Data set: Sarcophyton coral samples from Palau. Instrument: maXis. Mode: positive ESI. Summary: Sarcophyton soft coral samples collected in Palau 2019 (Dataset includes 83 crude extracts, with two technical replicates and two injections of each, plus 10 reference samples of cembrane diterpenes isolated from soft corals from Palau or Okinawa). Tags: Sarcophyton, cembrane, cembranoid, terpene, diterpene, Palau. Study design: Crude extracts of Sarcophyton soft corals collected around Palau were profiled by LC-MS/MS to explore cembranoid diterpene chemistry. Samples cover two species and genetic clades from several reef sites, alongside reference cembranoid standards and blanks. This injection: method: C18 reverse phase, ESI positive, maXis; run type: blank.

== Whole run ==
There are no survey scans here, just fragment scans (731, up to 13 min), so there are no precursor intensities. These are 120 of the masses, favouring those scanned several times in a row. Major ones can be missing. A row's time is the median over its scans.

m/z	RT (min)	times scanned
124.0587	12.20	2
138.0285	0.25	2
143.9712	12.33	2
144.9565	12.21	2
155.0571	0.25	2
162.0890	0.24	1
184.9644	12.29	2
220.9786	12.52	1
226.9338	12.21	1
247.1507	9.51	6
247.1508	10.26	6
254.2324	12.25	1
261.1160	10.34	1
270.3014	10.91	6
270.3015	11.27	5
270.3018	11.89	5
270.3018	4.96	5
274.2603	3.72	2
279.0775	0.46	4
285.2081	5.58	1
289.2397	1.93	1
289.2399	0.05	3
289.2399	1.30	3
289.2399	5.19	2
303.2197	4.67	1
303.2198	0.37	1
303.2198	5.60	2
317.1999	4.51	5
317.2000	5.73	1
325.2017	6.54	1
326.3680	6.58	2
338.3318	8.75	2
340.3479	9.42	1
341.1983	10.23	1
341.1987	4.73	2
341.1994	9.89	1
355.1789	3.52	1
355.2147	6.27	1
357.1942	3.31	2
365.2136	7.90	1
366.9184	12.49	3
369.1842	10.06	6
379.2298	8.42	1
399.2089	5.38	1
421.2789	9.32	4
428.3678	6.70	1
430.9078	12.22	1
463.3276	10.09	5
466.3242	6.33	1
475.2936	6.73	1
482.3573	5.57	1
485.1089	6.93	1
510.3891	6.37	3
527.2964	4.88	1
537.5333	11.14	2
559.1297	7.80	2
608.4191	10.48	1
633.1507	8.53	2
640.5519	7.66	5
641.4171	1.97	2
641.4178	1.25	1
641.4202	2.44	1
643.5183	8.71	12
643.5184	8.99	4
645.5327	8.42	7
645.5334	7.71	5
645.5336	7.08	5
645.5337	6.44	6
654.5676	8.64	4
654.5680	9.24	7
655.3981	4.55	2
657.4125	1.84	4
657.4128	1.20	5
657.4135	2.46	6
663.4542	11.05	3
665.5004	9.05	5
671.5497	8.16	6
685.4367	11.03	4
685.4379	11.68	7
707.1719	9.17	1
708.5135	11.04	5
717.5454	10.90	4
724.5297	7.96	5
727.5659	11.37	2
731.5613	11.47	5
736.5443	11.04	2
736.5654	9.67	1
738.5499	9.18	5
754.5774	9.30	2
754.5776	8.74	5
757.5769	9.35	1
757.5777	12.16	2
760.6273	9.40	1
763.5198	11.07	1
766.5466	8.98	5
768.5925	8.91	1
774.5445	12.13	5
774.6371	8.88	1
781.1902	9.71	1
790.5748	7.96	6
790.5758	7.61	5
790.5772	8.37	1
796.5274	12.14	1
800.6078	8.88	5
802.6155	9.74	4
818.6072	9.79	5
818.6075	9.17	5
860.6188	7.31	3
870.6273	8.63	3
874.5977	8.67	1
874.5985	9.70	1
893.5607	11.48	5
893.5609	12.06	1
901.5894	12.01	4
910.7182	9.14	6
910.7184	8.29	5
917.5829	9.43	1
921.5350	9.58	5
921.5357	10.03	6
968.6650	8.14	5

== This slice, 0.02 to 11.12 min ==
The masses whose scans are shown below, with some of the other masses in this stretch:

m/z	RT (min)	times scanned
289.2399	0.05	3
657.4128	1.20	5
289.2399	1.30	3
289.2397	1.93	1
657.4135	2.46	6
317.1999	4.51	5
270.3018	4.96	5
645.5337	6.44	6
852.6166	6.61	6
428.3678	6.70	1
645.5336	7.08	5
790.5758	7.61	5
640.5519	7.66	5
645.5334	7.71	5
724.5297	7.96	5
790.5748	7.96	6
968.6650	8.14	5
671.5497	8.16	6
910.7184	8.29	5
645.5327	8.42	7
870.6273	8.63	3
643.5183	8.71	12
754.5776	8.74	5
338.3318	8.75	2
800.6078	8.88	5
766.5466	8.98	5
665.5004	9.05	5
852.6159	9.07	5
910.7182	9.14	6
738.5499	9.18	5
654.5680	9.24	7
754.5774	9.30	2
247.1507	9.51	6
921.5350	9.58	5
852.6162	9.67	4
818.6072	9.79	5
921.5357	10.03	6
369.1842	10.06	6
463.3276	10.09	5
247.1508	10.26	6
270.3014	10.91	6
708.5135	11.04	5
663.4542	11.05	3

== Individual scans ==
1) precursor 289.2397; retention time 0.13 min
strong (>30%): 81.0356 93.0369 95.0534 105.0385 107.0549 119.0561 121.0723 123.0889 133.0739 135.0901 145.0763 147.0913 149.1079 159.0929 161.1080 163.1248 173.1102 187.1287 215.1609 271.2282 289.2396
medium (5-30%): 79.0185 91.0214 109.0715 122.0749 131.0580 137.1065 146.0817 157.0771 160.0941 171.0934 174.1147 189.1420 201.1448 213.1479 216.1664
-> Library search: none. No formula scored well. Neutral losses: H2O to 271.2282. Low-mass fragments fit 147.0913 C9H11N2+, 145.0763 C9H9N2+.

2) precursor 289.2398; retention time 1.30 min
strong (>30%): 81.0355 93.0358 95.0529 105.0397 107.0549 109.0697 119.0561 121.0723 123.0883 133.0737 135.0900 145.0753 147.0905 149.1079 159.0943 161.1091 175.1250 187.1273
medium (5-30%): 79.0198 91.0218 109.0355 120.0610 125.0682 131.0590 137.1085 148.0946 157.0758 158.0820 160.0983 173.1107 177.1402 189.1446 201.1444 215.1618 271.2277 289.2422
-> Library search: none. No formula scored well. Neutral losses: H2O to 271.2277.

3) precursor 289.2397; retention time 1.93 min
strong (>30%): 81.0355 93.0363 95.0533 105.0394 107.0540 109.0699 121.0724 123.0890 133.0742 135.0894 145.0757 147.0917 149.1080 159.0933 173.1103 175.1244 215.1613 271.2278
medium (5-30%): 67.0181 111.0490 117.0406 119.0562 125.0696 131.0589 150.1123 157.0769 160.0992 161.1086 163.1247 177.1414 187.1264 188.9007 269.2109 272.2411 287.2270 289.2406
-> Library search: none. No formula scored well. Neutral losses: H2O to 271.2278. Low-mass fragments fit 147.0917 C9H11N2+, 145.0757 C9H9N2+, 67.0181 C4H3O+.

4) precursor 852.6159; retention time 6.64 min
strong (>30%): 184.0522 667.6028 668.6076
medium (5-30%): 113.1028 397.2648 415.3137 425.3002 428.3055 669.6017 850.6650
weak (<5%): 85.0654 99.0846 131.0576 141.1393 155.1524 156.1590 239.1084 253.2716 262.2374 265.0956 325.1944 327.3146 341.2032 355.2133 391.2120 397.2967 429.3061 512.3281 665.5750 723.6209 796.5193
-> Ion formula probably C48H87NO9P+.
Fragment ions:
  85.0654: C5H9O+
  262.2374: C14H32NO3+
  667.6028: C45H79O3+
  669.6017: C41H81O6+

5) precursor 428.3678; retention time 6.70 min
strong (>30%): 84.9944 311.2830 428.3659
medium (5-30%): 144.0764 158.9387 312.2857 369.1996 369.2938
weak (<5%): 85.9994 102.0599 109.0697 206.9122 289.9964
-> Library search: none. No formula scored well. Neutral losses: C3H9N to 369.2938. Low-mass fragments fit 144.0764 C5H10N3O2+.

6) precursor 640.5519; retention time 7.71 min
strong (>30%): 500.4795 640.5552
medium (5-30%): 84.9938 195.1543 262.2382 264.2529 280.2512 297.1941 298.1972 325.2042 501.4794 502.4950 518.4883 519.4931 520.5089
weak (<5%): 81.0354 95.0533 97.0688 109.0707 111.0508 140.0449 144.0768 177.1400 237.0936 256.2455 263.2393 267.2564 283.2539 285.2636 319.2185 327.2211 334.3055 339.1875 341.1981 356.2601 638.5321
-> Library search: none. No formula scored well. Low-mass fragments fit 144.0768 C5H10N3O2+, 140.0449 C5H6N3O2+.

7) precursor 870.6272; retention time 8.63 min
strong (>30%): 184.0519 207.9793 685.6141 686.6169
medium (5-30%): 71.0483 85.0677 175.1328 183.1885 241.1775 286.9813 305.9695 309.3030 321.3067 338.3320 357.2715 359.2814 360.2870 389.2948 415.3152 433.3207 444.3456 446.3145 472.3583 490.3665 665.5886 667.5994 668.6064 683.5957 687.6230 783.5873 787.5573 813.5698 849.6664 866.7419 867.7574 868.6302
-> [M+H]+ of PS 42:3, C48H88NO10P (rule-based lipid annotation).
Fragment ions:
  71.0483: C4H7O+
  175.1328: C9H19O3+
  359.2814: C23H37NO2+•
  444.3456: C28H46NO3+
  472.3583: C33H46NO+
  490.3665: C26H53NO5P+
  665.5886: C45H77O3+
  683.5957: C45H79O4+
  685.6141: C45H81O4+
  783.5873: C45H84O8P+ (C3H5NO2 lost)

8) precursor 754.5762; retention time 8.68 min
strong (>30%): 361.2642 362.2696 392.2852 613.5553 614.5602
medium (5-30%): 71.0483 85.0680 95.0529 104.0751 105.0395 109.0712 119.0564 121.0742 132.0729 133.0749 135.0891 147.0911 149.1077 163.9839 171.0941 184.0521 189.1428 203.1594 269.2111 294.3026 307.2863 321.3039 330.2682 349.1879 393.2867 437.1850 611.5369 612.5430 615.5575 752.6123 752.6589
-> Ion formula probably C43H81NO7P+.
Fragment ions:
  71.0483: C4H7O+
  269.2111: C16H29O3+
  613.5553: C41H73O3+

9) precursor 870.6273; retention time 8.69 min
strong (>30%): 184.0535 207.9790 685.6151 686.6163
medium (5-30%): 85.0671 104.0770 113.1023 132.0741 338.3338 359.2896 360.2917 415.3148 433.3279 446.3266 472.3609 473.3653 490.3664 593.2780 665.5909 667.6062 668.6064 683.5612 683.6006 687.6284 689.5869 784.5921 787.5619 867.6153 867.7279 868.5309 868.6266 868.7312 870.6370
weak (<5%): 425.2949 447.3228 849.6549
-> Fragments are those of a phosphatidylserine. Mass fits PS 42:3, C48H88NO10P, as [M+H]+.
Fragment ions:
  446.3266: C27H44NO4+
  447.3228: C24H48O5P+
  490.3664: C26H53NO5P+
  683.5612: C44H75O5+
  685.6151: C45H81O4+
  687.6284: C45H83O4+
  787.5619: C47H80O7P+

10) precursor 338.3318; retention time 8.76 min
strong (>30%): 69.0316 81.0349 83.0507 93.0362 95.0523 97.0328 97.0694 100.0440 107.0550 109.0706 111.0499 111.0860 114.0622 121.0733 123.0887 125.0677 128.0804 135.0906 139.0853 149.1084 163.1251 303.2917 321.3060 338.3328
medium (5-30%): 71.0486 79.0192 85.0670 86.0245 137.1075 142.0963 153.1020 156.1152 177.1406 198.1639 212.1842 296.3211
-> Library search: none. No formula scored well. Neutral losses: C2H2O to 296.3211. Low-mass fragments fit 137.1075 C8H13N2+.

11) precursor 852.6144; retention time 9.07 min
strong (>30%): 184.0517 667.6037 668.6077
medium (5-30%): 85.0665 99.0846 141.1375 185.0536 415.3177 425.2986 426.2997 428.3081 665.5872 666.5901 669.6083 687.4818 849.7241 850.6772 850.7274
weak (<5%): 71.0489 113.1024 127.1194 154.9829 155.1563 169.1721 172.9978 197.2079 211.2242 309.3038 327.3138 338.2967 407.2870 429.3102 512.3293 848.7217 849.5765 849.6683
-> Ion formula probably C48H87NO9P+.
Fragment ions:
  71.0489: C4H7O+
  426.2997: C27H40NO3+
  665.5872: C45H77O3+
  667.6037: C45H79O3+

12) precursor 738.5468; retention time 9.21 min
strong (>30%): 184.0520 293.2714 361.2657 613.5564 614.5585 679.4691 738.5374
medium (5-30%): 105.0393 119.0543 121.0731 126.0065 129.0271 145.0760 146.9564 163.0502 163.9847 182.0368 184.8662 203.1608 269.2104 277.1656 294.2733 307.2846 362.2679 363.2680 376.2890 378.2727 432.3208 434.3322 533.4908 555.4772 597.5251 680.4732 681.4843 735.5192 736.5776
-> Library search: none. No formula scored well. Low-mass fragments fit 145.0760 C9H9N2+.

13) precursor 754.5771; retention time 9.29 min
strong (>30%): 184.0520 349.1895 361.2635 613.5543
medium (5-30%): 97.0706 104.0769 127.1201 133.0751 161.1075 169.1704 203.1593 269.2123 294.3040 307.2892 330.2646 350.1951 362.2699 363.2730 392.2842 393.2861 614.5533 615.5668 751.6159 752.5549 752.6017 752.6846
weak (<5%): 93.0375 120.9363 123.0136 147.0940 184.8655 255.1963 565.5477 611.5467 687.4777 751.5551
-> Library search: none. No formula scored well. Low-mass fragments fit 169.1704 C10H21N2+, 161.1075 C10H13N2+.

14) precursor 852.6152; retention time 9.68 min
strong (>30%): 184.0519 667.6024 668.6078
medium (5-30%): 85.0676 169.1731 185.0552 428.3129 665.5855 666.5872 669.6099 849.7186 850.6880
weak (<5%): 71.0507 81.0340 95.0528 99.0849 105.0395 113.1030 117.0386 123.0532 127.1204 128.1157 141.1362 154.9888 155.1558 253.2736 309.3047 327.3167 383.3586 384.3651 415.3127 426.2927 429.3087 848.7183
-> Ion formula probably C48H87NO9P+.
Fragment ions:
  428.3129: C20H47NO6P+
  667.6024: C45H79O3+
  668.6078: C45H80O3+•

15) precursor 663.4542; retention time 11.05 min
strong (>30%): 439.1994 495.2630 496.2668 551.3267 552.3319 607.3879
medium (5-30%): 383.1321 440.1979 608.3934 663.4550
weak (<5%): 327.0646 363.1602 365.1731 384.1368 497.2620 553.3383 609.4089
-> Tris(2,4-di-tert-butylphenyl)phosphate, C42H63O4P, [M+H]+, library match (level 2). SMILES CC(C)(C)c1ccc(OP(=O)(Oc2ccc(C(C)(C)C)cc2C(C)(C)C)Oc2ccc(C(C)(C)C)cc2C(C)(C)C)c(C(C)(C)C)c1. Belongs to Organic acids and derivatives > Organic phosphoric acids and derivatives.
Fragment ions:
  551.3267: C34H48O4P+
  663.4550: C42H64O4P+ precursor

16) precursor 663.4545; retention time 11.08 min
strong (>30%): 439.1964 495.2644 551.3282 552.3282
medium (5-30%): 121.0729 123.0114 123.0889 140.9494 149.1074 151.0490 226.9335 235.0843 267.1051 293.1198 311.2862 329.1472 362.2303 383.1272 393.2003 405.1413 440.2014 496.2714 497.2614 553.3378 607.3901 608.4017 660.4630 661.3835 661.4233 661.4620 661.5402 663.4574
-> Likely Tris(2,4-di-tert-butylphenyl)phosphate, CC(C)(C)c1ccc(OP(=O)(Oc2ccc(C(C)(C)C)cc2C(C)(C)C)Oc2ccc(C(C)(C)C)cc2C(C)(C)C)c(C(C)(C)C)c1 (C42H63O4P, [M+H]+). Class: Organic phosphoric acids and derivatives.
Candidates for C42H63O4P [M+H]+, with the chance of each:
  0.80 Tris(2,4-di-tert-butylphenyl)phosphate, CC(C)(C)c1ccc(OP(=O)(Oc2ccc(C(C)(C)C)cc2C(C)(C)C)Oc2ccc(C(C)(C)C)cc2C(C)(C)C)c(C(C)(C)C)c1
  0.20 none of these
Fragment ions:
  495.2644: C30H40O4P+
  551.3282: C34H48O4P+
  607.3901: C38H56O4P+ (C4H8 lost)
  663.4574: C42H64O4P+ precursor

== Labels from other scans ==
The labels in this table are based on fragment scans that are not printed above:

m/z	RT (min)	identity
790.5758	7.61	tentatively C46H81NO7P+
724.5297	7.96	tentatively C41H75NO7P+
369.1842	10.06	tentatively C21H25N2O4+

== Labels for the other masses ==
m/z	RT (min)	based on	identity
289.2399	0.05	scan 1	unassigned
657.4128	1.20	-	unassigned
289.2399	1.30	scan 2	unassigned
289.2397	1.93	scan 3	unassigned
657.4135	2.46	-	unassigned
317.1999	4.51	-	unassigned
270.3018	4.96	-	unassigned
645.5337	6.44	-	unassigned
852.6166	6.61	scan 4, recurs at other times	tentatively C48H87NO9P+ (perhaps background, or a peak's tail)
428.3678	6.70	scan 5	unassigned
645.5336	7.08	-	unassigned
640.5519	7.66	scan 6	unassigned
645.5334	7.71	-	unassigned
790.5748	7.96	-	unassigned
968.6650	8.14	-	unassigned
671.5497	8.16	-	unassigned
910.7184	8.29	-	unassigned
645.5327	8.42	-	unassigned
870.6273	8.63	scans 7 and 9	PS 42:3, C48H88NO10P [M+H]+
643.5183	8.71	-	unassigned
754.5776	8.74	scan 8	tentatively C43H81NO7P+
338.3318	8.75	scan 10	unassigned
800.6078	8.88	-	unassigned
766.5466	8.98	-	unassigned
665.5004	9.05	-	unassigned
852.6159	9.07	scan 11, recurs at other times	tentatively C48H87NO9P+ (perhaps background, or a peak's tail)
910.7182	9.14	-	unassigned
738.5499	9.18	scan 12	unassigned
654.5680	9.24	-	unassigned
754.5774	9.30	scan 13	unassigned
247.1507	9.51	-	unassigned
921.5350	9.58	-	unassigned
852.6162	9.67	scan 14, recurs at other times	tentatively C48H87NO9P+ (perhaps background, or a peak's tail)
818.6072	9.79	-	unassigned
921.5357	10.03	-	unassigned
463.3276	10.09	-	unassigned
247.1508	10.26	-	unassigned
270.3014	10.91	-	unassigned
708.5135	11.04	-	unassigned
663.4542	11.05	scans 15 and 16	putatively Tris(2,4-di-tert-butylphenyl)phosphate, C42H63O4P [M+H]+, usually a lab contaminant